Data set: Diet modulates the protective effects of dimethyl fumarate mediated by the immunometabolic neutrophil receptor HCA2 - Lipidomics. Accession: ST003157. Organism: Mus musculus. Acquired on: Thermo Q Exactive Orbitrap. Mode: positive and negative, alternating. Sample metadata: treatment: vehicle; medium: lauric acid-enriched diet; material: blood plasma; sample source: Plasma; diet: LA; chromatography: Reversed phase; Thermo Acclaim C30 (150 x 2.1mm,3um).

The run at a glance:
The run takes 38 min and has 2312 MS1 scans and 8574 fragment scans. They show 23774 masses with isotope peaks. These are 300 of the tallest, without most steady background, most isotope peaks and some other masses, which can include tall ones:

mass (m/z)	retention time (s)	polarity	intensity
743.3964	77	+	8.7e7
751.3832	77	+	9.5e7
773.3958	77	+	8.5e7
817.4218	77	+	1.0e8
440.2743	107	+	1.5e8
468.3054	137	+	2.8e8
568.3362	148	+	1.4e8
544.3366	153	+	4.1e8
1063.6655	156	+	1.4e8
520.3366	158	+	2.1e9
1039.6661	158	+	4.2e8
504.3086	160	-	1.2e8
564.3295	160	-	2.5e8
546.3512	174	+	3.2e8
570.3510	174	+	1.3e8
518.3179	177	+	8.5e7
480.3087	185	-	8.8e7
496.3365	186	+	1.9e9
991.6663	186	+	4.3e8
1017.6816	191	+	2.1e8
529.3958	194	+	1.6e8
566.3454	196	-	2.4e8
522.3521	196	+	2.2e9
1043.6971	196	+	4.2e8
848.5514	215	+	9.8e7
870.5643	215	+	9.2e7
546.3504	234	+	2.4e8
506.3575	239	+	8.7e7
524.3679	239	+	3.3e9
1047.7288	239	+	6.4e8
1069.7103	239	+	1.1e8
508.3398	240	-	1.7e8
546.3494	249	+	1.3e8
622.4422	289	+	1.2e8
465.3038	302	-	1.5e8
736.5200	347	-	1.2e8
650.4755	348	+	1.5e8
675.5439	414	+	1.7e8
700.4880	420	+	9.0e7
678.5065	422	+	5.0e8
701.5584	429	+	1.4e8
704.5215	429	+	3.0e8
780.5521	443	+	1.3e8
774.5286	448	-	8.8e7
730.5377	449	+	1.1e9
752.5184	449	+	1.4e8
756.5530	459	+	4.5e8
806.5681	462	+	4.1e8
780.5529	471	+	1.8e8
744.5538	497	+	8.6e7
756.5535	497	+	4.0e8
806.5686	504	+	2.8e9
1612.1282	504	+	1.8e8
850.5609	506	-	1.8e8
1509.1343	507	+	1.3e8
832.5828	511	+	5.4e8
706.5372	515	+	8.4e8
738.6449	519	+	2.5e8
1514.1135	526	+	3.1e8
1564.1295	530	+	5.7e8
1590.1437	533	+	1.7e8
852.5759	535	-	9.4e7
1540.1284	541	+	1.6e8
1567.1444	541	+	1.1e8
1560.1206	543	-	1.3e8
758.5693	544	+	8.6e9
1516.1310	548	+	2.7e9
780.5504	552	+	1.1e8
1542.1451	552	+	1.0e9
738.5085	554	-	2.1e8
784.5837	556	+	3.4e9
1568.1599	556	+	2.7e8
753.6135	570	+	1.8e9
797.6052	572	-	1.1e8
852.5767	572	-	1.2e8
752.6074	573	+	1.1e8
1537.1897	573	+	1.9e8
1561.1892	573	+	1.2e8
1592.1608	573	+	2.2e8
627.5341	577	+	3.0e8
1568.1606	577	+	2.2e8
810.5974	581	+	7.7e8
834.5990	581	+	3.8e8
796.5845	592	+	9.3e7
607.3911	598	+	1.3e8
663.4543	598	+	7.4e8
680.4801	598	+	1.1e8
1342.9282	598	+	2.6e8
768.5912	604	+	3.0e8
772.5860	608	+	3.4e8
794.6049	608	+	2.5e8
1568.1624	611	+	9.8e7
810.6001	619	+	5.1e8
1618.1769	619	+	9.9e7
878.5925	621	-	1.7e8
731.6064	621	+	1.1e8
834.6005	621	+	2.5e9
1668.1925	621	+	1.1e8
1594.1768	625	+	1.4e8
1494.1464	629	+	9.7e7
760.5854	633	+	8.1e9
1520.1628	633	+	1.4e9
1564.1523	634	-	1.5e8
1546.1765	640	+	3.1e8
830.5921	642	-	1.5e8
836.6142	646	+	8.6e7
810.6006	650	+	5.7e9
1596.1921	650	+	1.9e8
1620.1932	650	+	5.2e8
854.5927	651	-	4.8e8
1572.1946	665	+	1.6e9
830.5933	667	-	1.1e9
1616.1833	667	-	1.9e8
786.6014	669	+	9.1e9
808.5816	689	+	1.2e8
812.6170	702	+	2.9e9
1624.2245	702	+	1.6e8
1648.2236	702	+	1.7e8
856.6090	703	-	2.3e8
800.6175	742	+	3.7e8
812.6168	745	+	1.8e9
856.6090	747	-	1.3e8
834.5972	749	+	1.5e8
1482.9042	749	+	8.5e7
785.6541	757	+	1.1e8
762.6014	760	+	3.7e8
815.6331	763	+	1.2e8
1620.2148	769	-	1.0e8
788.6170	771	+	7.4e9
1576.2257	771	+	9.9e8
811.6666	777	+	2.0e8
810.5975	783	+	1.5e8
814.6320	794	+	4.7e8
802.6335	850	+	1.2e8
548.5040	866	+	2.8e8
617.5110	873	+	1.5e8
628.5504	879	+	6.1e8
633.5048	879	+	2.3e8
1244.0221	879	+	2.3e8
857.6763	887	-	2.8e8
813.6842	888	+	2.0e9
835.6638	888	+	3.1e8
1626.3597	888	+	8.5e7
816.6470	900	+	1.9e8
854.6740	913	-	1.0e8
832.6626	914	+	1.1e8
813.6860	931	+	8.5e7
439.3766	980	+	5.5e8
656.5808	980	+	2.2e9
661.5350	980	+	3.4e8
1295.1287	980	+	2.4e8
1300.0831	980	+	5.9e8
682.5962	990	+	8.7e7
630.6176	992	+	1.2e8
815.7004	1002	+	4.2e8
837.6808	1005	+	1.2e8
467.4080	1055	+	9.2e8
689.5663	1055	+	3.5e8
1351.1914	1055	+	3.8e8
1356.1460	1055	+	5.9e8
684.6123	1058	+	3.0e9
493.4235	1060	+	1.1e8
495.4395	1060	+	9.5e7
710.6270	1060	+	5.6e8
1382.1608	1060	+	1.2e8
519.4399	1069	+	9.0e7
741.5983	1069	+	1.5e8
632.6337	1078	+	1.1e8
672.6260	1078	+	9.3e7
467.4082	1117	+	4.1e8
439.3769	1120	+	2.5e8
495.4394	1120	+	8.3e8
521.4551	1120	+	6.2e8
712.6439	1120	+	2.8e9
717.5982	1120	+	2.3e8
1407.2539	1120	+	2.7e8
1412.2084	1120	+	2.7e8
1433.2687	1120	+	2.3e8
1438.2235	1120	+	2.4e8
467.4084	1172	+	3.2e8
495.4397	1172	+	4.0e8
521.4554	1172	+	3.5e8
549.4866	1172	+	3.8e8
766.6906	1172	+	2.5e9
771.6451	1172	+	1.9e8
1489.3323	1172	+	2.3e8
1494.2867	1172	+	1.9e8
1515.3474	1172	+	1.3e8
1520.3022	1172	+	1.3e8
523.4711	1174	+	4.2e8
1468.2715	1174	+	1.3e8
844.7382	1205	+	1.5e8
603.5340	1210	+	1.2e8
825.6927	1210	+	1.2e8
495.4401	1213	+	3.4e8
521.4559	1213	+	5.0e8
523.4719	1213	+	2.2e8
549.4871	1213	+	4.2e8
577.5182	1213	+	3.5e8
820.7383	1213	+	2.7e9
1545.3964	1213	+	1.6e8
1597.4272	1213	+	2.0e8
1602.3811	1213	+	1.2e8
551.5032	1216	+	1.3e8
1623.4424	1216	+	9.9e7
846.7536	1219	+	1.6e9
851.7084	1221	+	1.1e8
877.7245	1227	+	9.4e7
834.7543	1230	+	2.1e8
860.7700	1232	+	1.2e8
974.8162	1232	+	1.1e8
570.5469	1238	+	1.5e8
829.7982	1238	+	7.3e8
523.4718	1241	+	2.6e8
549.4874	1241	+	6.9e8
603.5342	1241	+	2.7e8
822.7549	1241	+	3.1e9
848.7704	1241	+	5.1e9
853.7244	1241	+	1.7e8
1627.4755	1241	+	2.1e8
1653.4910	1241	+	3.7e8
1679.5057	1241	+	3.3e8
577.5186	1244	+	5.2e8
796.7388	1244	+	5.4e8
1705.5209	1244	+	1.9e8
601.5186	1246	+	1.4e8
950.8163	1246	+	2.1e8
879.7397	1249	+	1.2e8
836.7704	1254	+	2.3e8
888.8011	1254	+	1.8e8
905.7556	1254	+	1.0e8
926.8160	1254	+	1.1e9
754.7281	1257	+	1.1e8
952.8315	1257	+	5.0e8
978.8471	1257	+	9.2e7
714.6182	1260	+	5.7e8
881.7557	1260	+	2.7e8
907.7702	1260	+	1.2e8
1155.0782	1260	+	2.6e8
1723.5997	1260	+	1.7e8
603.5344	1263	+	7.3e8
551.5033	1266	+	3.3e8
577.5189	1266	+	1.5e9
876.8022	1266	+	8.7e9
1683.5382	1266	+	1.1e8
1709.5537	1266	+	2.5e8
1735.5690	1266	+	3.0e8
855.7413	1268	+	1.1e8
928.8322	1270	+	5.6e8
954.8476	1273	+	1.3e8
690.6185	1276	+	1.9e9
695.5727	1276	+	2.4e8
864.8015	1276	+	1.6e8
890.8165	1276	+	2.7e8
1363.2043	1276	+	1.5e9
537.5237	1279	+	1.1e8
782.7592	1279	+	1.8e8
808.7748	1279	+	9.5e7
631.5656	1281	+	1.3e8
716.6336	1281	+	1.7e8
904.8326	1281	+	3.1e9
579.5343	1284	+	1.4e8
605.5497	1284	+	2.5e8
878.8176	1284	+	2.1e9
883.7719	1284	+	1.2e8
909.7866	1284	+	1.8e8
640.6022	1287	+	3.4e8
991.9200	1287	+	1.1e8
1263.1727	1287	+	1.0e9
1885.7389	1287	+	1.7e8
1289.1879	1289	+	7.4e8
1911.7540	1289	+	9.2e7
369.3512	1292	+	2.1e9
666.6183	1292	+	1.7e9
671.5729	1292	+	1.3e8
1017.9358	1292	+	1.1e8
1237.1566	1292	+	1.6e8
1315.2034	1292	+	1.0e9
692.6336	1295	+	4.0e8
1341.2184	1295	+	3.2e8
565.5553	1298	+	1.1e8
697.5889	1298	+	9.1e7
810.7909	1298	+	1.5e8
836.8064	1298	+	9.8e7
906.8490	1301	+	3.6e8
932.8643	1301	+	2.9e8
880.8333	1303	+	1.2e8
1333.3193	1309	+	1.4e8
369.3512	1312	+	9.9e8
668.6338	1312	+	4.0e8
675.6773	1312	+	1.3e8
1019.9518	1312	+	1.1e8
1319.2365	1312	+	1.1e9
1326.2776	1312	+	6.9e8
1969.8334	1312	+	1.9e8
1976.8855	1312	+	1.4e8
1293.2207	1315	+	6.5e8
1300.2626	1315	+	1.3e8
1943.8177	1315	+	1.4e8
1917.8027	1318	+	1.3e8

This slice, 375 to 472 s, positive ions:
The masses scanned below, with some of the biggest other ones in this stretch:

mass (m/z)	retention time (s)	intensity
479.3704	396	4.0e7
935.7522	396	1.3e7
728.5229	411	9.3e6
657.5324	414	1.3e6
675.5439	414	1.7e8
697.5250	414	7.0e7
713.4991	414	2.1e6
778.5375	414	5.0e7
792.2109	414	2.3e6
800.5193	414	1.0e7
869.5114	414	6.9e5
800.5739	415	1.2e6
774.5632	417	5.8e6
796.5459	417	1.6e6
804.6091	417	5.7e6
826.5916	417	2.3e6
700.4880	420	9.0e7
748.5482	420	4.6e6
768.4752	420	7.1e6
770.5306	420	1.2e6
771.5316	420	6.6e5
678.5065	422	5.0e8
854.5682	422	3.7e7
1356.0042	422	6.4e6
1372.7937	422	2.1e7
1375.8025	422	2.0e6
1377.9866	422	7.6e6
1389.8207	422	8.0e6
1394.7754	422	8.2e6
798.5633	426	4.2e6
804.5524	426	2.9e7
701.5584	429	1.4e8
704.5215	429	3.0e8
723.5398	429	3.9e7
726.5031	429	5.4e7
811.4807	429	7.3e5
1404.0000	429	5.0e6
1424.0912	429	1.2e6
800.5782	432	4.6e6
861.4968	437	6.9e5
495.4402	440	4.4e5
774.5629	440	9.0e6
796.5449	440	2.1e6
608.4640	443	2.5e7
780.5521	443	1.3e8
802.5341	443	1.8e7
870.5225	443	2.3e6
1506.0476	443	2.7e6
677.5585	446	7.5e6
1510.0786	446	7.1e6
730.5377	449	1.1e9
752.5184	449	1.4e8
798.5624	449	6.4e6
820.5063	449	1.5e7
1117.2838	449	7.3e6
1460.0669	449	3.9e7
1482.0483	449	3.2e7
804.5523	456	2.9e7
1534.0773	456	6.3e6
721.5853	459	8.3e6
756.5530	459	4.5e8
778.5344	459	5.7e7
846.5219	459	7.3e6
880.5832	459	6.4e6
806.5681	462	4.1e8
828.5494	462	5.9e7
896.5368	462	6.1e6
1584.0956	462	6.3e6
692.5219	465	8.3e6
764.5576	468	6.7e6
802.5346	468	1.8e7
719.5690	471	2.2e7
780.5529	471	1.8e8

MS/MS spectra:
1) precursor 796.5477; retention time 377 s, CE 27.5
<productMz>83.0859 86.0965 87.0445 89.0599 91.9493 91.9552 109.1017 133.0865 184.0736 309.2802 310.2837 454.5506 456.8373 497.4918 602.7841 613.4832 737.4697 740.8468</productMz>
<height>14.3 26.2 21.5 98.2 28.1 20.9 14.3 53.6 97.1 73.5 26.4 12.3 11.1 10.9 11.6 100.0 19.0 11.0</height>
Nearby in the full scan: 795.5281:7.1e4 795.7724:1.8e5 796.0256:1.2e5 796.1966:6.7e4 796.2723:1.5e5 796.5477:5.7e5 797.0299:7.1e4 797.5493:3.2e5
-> A weak lead: PC 36:5;O, C44H78NO9P, [M+H]+. This scan alone may not settle the call.

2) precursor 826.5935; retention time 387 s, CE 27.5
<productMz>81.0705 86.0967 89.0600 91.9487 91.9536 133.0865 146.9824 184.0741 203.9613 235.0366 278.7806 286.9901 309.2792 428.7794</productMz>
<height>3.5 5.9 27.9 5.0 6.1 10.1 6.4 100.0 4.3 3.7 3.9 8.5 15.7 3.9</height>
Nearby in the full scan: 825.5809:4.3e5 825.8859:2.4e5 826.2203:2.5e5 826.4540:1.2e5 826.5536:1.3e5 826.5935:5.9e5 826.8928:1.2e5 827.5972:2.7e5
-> Best ion formula, uncertain: C46H85NO9P+. The spectrum may be mixed.

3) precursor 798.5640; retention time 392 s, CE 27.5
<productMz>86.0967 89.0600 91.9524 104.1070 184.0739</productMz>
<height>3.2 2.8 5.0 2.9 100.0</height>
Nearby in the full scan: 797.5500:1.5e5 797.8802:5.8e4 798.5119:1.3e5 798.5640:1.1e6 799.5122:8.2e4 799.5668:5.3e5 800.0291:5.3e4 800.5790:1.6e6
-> Lipid PC 36:4;O (C44H80NO9P, [M+H]+); chains and positions are not fixed.

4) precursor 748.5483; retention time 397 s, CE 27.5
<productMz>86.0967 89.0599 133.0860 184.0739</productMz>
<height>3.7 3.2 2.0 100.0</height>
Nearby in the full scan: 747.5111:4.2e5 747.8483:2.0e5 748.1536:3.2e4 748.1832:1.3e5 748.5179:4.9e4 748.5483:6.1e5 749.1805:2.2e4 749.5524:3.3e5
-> Probably PC 32:1;O, C40H78NO9P, as [M+H]+.

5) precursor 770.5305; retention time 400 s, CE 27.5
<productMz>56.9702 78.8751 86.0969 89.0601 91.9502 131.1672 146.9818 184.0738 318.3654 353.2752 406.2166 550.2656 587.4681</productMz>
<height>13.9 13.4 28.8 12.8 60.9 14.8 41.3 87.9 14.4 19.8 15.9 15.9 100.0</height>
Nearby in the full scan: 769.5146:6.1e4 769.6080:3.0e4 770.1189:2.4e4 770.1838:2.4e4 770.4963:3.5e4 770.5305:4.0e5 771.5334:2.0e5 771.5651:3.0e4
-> Comes out with scan 4, and the two masses fit one molecule, C40H78NO9P, as [M+H]+ there and [M+Na]+ here. Probably PC 32:1;O, C40H78NO9P, as [M+Na]+. Another ion of the same compound would help confirm this.

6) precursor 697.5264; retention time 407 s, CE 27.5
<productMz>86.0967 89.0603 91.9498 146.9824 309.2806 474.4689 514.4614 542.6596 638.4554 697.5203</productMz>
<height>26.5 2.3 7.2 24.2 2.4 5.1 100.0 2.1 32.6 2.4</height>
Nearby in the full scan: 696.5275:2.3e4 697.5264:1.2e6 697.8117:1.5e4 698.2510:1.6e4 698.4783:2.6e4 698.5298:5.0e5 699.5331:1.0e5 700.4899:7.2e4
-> Lipid SM 32:1;O2 (C37H75N2O6P, [M+Na]+); chains and positions are not fixed.

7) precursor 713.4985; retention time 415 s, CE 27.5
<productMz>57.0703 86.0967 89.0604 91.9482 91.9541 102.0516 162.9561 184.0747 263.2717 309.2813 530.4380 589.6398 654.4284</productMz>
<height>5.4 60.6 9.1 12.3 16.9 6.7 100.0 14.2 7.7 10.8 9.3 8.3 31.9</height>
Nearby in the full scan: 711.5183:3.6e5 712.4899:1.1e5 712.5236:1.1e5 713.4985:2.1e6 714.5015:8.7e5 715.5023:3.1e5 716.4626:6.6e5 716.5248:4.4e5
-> Appears at about the same time as scan 6, and the two masses fit one molecule, C37H75N2O6P, as [M+Na]+ there and [M+K]+ here. So this ion is probably C37H75KN2O6P+.

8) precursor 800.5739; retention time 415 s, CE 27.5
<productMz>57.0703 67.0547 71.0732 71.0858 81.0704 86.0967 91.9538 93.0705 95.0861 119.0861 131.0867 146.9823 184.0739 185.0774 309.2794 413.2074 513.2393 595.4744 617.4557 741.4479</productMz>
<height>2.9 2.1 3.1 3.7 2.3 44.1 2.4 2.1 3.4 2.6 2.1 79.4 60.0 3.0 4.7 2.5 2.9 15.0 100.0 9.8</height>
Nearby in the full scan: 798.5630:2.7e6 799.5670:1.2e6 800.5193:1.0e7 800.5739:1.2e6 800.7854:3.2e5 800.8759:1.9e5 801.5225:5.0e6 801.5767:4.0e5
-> The ion is C44H83NO9P+. Likely class: Glycerophospholipids.

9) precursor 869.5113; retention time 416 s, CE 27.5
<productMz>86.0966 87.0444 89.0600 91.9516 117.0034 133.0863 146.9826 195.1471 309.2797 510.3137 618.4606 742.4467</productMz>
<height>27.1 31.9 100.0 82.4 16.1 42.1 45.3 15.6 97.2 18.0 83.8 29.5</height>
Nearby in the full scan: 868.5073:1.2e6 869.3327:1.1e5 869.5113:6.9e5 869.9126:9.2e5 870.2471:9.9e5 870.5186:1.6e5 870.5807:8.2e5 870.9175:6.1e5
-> Fragments with one fitting formula: 89.0600 C4H9O2+, 87.0444 C4H7O2+, 86.0966 C5H12N+. Possible markers: 89.0600 (polyethylene glycol unit), 86.0966 (leucine or isoleucine immonium). No confident formula. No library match. The spectrum may be mixed.

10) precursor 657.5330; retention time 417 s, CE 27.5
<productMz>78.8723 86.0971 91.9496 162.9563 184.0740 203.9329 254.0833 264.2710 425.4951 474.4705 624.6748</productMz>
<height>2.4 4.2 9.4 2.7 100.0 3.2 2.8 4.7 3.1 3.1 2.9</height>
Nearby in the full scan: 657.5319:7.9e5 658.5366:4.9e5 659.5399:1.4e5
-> Ion C37H74N2O5P+, likely [M+H-H2O]+ of C37H75N2O6P; structure open. Likely class: Sphingolipids.

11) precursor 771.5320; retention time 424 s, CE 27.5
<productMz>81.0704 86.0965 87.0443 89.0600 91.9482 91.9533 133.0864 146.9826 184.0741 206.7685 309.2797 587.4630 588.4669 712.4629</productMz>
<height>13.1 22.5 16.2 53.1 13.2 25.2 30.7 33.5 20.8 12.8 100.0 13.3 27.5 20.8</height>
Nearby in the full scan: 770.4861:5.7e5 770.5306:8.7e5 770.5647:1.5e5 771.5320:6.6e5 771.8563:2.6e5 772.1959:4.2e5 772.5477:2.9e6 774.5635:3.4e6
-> Precursor loses C3H9N to 712.4629. Fragments with one fitting formula: 89.0600 C4H9O2+, 87.0443 C4H7O2+, 86.0965 C5H12N+, 81.0704 C6H9+. Possible markers: 89.0600 (polyethylene glycol unit). No confident formula. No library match.

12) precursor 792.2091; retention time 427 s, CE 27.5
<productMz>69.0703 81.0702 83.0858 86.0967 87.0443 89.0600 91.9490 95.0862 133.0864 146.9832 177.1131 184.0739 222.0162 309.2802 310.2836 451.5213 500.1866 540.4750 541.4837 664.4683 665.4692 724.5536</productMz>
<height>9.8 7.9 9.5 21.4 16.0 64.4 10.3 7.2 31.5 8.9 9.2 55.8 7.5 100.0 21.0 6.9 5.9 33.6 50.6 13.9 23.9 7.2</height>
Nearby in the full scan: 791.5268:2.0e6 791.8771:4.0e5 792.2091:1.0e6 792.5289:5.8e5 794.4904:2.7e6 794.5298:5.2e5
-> Fragments with one fitting formula: 89.0600 C4H9O2+, 87.0443 C4H7O2+, 86.0967 C5H12N+, 83.0858 C6H11+, 69.0703 C5H9+. Possible markers: 89.0600 (polyethylene glycol unit). No confident formula. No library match.

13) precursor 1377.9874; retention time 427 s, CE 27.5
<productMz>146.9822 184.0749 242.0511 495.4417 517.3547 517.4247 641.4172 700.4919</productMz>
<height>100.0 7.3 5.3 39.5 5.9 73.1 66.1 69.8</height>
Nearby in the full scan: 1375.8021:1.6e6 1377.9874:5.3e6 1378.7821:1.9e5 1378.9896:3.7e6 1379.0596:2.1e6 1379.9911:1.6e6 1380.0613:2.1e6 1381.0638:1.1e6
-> Best ion formula, uncertain: C72H144N2NaO16P2+. Likely class: Glycerophospholipids.

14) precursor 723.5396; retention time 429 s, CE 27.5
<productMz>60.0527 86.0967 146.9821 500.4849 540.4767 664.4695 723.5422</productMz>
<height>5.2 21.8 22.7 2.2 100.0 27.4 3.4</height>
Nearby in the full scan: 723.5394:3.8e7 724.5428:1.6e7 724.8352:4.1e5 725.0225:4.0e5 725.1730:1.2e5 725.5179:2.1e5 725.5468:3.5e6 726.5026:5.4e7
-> Lipid SM 34:2;O2 (C39H77N2O6P, [M+Na]+); chains and positions are not fixed.

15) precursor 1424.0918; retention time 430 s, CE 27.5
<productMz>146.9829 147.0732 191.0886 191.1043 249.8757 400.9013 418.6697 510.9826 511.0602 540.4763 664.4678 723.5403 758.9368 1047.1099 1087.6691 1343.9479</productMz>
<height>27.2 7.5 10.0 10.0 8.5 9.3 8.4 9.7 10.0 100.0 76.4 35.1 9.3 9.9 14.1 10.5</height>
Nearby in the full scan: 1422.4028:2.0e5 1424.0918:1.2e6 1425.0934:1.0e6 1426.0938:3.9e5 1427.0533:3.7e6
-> Elutes with scan 14, and together they fit one molecule, C39H77N2O6P, as [M+Na]+ there and [2M+Na]+ here. So this ion is probably C78H154N4NaO12P2+.

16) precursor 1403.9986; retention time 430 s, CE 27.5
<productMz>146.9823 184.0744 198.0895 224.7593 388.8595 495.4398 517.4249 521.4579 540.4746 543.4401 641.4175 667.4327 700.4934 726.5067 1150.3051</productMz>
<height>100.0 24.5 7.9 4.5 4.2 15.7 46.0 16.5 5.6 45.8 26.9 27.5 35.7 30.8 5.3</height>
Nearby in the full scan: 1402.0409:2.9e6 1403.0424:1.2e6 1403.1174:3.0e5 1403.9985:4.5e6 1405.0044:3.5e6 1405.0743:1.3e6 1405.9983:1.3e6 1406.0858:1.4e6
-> Best ion formula, uncertain: C76H145N2O16P2+. Another ion of the same compound would help confirm this. Much of the strong signal is not assigned to this ion.

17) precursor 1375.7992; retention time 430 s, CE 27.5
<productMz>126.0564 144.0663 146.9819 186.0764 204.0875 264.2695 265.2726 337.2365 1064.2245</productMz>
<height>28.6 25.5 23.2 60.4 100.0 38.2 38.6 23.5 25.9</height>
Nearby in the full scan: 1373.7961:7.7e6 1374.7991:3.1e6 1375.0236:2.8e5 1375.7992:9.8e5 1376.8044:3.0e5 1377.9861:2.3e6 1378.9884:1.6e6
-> Fragments with one fitting formula: 144.0663 C6H10NO3+, 126.0564 C6H8NO2+. No confident formula. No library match.

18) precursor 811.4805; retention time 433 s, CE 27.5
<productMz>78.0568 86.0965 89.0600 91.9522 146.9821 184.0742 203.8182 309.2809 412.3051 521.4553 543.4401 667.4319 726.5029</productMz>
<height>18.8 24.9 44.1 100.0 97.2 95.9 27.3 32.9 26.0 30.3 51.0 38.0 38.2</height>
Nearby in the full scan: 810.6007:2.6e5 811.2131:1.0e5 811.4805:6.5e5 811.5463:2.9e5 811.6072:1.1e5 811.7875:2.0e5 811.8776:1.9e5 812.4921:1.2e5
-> Fragments with one fitting formula: 89.0600 C4H9O2+, 86.0965 C5H12N+. Possible markers: 89.0600 (polyethylene glycol unit). No confident formula. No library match. The spectrum may be mixed.

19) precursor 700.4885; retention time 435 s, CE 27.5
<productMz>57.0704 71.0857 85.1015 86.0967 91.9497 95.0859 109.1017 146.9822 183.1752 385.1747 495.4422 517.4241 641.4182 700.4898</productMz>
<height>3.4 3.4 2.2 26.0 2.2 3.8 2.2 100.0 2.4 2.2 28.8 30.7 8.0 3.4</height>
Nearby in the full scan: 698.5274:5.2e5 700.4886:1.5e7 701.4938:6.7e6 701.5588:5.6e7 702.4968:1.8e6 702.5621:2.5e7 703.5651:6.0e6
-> Lipid PC 28:0 (C36H72NO8P, [M+Na]+); chains and positions are not fixed.

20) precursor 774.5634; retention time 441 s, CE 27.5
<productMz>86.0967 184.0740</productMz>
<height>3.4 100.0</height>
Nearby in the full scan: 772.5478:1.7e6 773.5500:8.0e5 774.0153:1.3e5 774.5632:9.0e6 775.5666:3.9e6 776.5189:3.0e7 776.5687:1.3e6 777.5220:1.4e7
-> Probably PC 34:2;O, C42H80NO9P, as [M+H]+.

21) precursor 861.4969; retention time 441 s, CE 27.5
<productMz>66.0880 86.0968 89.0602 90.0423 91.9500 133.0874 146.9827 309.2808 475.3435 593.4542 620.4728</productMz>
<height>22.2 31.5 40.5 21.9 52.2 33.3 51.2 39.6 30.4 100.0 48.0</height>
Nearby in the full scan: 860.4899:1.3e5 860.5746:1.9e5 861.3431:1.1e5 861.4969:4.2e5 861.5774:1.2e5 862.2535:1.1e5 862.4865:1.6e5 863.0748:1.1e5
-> Fragments with one fitting formula: 89.0602 C4H9O2+, 86.0968 C5H12N+. Possible markers: 89.0602 (polyethylene glycol unit), 86.0968 (leucine or isoleucine immonium). No confident formula. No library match.

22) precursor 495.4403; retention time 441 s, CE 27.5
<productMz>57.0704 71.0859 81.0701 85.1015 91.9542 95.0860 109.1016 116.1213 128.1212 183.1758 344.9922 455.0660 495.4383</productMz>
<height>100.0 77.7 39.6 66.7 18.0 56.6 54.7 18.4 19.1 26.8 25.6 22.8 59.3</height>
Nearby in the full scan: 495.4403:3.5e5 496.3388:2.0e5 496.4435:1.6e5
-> Best ion formula, uncertain: C31H59O4+.

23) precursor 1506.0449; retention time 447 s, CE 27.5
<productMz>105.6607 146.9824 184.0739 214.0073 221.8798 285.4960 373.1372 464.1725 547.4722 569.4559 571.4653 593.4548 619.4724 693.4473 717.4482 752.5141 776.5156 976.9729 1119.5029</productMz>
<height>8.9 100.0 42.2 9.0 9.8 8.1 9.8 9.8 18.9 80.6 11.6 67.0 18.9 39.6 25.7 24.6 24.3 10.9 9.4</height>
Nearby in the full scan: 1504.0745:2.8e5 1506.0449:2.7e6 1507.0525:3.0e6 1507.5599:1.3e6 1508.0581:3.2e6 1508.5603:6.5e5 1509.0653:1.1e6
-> Best ion formula, uncertain: C82H152N2NaO16P2+. Another ion of the same compound would help confirm this. Much of the strong signal is not assigned to this ion.

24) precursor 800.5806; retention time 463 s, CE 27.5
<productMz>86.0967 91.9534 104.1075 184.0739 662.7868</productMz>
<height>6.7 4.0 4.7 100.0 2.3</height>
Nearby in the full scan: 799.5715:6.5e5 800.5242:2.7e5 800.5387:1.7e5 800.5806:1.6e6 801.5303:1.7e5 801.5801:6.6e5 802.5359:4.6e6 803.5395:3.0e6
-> Probably PC 36:3;O, C44H82NO9P, as [M+H]+.

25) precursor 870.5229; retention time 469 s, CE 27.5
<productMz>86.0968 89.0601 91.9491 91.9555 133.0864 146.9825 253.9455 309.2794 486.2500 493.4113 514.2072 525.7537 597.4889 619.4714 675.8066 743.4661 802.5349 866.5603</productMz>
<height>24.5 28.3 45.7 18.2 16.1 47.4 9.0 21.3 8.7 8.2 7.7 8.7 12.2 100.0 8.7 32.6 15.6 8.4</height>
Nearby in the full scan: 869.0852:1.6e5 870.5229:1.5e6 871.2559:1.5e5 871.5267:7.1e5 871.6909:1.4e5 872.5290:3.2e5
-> Fragments with one fitting formula: 89.0601 C4H9O2+, 86.0968 C5H12N+. Possible markers: 89.0601 (polyethylene glycol unit), 86.0968 (leucine or isoleucine immonium). No confident formula. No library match.

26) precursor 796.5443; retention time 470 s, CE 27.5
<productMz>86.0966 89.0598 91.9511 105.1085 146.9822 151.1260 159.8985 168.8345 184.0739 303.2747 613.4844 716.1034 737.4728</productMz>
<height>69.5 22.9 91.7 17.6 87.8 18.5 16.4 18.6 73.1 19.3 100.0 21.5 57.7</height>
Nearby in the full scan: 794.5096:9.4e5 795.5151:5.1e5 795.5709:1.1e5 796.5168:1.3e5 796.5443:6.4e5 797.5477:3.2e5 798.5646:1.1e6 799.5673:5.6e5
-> This mass peaks at the same time as that of scan 20, and together they fit one molecule, C42H80NO9P, as [M+H]+ there and [M+Na]+ here. Precursor loses C3H9N to 737.4728. A weak lead: PC 34:2;O, C42H80NO9P, [M+Na]+. This spectrum alone may not be enough to confirm it.

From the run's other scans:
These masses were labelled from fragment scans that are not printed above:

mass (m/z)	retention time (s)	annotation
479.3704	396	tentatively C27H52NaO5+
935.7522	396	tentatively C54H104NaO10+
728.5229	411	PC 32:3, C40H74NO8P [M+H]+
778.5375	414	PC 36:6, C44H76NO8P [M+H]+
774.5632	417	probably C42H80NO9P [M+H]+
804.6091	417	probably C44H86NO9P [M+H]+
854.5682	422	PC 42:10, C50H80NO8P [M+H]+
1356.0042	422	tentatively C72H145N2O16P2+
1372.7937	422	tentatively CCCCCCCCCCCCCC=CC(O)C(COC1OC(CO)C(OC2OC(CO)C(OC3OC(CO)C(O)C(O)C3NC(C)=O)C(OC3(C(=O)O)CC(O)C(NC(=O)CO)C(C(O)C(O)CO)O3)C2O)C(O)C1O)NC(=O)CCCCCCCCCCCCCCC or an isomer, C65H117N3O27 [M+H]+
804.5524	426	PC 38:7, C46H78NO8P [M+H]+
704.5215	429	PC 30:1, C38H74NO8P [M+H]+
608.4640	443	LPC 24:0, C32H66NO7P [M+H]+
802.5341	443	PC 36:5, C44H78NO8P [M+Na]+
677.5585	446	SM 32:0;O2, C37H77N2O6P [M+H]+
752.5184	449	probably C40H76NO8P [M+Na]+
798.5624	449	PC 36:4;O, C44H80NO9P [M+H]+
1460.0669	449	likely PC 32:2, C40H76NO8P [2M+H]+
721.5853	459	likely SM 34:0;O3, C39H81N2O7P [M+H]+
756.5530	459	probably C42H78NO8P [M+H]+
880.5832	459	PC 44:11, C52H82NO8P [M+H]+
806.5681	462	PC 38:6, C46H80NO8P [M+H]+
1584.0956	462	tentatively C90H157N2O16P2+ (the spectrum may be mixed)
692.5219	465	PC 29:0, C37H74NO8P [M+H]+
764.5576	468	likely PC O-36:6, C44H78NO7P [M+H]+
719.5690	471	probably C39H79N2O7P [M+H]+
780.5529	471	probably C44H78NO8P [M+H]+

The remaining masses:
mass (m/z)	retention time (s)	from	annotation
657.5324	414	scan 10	probably C37H75N2O6P [M+H-H2O]+
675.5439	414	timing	probably [M+H]+ of the molecule that gives 697.5250 (SM 32:1;O2)
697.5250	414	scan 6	SM 32:1;O2, C37H75N2O6P [M+Na]+
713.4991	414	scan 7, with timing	probably [M+K]+ of the molecule that gives 697.5250 (SM 32:1;O2)
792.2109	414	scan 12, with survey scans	probably an isotope peak of 791.8767
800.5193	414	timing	probably [M+Na]+ of the molecule that gives 778.5375 (PC 36:6)
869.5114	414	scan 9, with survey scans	probably an isotope peak of 868.5070
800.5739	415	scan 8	C44H83NO9P+
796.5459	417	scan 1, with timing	tentatively PC 36:5;O, C44H78NO9P [M+H]+, though it may just be [M+Na]+ of the molecule that gives 774.5632 (C42H80NO9P)
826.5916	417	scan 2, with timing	tentatively C46H85NO9P+ (the spectrum may be mixed), though it may just be [M+Na]+ of the molecule that gives 804.6091 (C44H86NO9P)
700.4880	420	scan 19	PC 28:0, C36H72NO8P [M+Na]+
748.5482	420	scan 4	likely PC 32:1;O, C40H78NO9P [M+H]+
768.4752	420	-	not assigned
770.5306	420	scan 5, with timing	probably [M+Na]+ of the molecule that gives 748.5482 (likely PC 32:1;O)
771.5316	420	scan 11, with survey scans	probably an isotope peak of 770.5306
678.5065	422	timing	probably [M+H]+ of the molecule that gives 700.4880 (PC 28:0)
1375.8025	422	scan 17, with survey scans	probably an isotope peak of 1372.7937
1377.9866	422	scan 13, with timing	probably [2M+Na]+ of the molecule that gives 700.4880 (PC 28:0)
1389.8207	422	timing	probably [M+NH4]+ of the molecule that gives 1372.7937 (C65H117N3O27)
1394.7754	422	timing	probably [M+Na]+ of the molecule that gives 1372.7937 (C65H117N3O27)
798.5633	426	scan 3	PC 36:4;O, C44H80NO9P [M+H]+
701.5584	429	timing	probably [M+H]+ of the molecule that gives 723.5398 (SM 34:2;O2)
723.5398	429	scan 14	SM 34:2;O2, C39H77N2O6P [M+Na]+
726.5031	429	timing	probably [M+Na]+ of the molecule that gives 704.5215 (PC 30:1)
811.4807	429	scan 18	not assigned
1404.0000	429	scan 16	tentatively C76H145N2O16P2+ (the spectrum may be mixed)
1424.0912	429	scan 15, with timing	probably [2M+Na]+ of the molecule that gives 723.5398 (SM 34:2;O2)
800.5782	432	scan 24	likely PC 36:3;O, C44H82NO9P [M+H]+
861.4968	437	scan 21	not assigned
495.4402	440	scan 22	tentatively C31H59O4+
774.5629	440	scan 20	likely PC 34:2;O, C42H80NO9P [M+H]+
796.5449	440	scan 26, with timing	probably [M+Na]+ of the molecule that gives 774.5629 (likely PC 34:2;O)
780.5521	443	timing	probably [M+H]+ of the molecule that gives 802.5341 (PC 36:5)
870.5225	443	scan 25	not assigned
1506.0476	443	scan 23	tentatively C82H152N2NaO16P2+ (the spectrum may be mixed)
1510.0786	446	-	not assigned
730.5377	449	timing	probably [M+H]+ of the molecule that gives 1460.0669 (likely PC 32:2)
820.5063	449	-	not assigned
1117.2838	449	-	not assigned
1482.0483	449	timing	probably [2M+Na]+ of the molecule that gives 1460.0669 (likely PC 32:2)
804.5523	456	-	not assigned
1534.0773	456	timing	probably [2M+Na]+ of the molecule that gives 756.5530 (C42H78NO8P)
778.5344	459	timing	probably [M+Na]+ of the molecule that gives 756.5530 (C42H78NO8P)
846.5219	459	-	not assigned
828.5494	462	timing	probably [M+Na]+ of the molecule that gives 806.5681 (PC 38:6)
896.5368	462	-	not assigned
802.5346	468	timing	probably [M+Na]+ of the molecule that gives 780.5529 (C44H78NO8P)

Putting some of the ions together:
- At 414 s, 3 masses probably come from one molecule, SM 32:1;O2 (C37H75N2O6P): 697.5250 [M+Na]+, 675.5439 [M+H]+ and 713.4991 [M+K]+.
- At 414 s, 2 masses probably come from one molecule, PC 36:6 (C44H76NO8P): 778.5375 [M+H]+ and 800.5193 [M+Na]+.
- At 420 s, 3 masses probably come from one molecule, PC 28:0 (C36H72NO8P): 700.4880 [M+Na]+, 678.5065 [M+H]+ and 1377.9866 [2M+Na]+.
- At 420 s, 2 masses probably come from one molecule, likely PC 32:1;O (C40H78NO9P): 748.5482 [M+H]+ and 770.5306 [M+Na]+.
- At 422 s, 3 masses probably come from one molecule, tentatively CCCCCCCCCCCCCC=CC(O)C(COC1OC(CO)C(OC2OC(CO)C(OC3OC(CO)C(O)C(O)C3NC(C)=O)C(OC3(C(=O)O)CC(O)C(NC(=O)CO)C(C(O)C(O)CO)O3)C2O)C(O)C1O)NC(=O)CCCCCCCCCCCCCCC or an isomer (C65H117N3O27): 1372.7937 [M+H]+, 1394.7754 [M+Na]+ and 1389.8207 [M+NH4]+.
- At 429 s, 3 masses probably come from one molecule, SM 34:2;O2 (C39H77N2O6P): 723.5398 [M+Na]+, 701.5584 [M+H]+ and 1424.0912 [2M+Na]+.
- At 429 s, 2 masses probably come from one molecule, PC 30:1 (C38H74NO8P): 704.5215 [M+H]+ and 726.5031 [M+Na]+.
- At 440 s, 2 masses probably come from one molecule, likely PC 34:2;O (C42H80NO9P): 774.5629 [M+H]+ and 796.5449 [M+Na]+.
- At 443 s, 2 masses probably come from one molecule, PC 36:5 (C44H78NO8P): 802.5341 [M+Na]+ and 780.5521 [M+H]+.
- At 449 s, 3 masses probably come from one molecule, likely PC 32:2 (C40H76NO8P): 1460.0669 [2M+H]+, 730.5377 [M+H]+ and 1482.0483 [2M+Na]+.
- At 459 s, 3 masses probably come from one molecule, C42H78NO8P: 756.5530 [M+H]+, 778.5344 [M+Na]+ and 1534.0773 [2M+Na]+.
- At 462 s, 2 masses probably come from one molecule, PC 38:6 (C46H80NO8P): 806.5681 [M+H]+ and 828.5494 [M+Na]+.
- At 471 s, 2 masses probably come from one molecule, C44H78NO8P: 780.5529 [M+H]+ and 802.5346 [M+Na]+.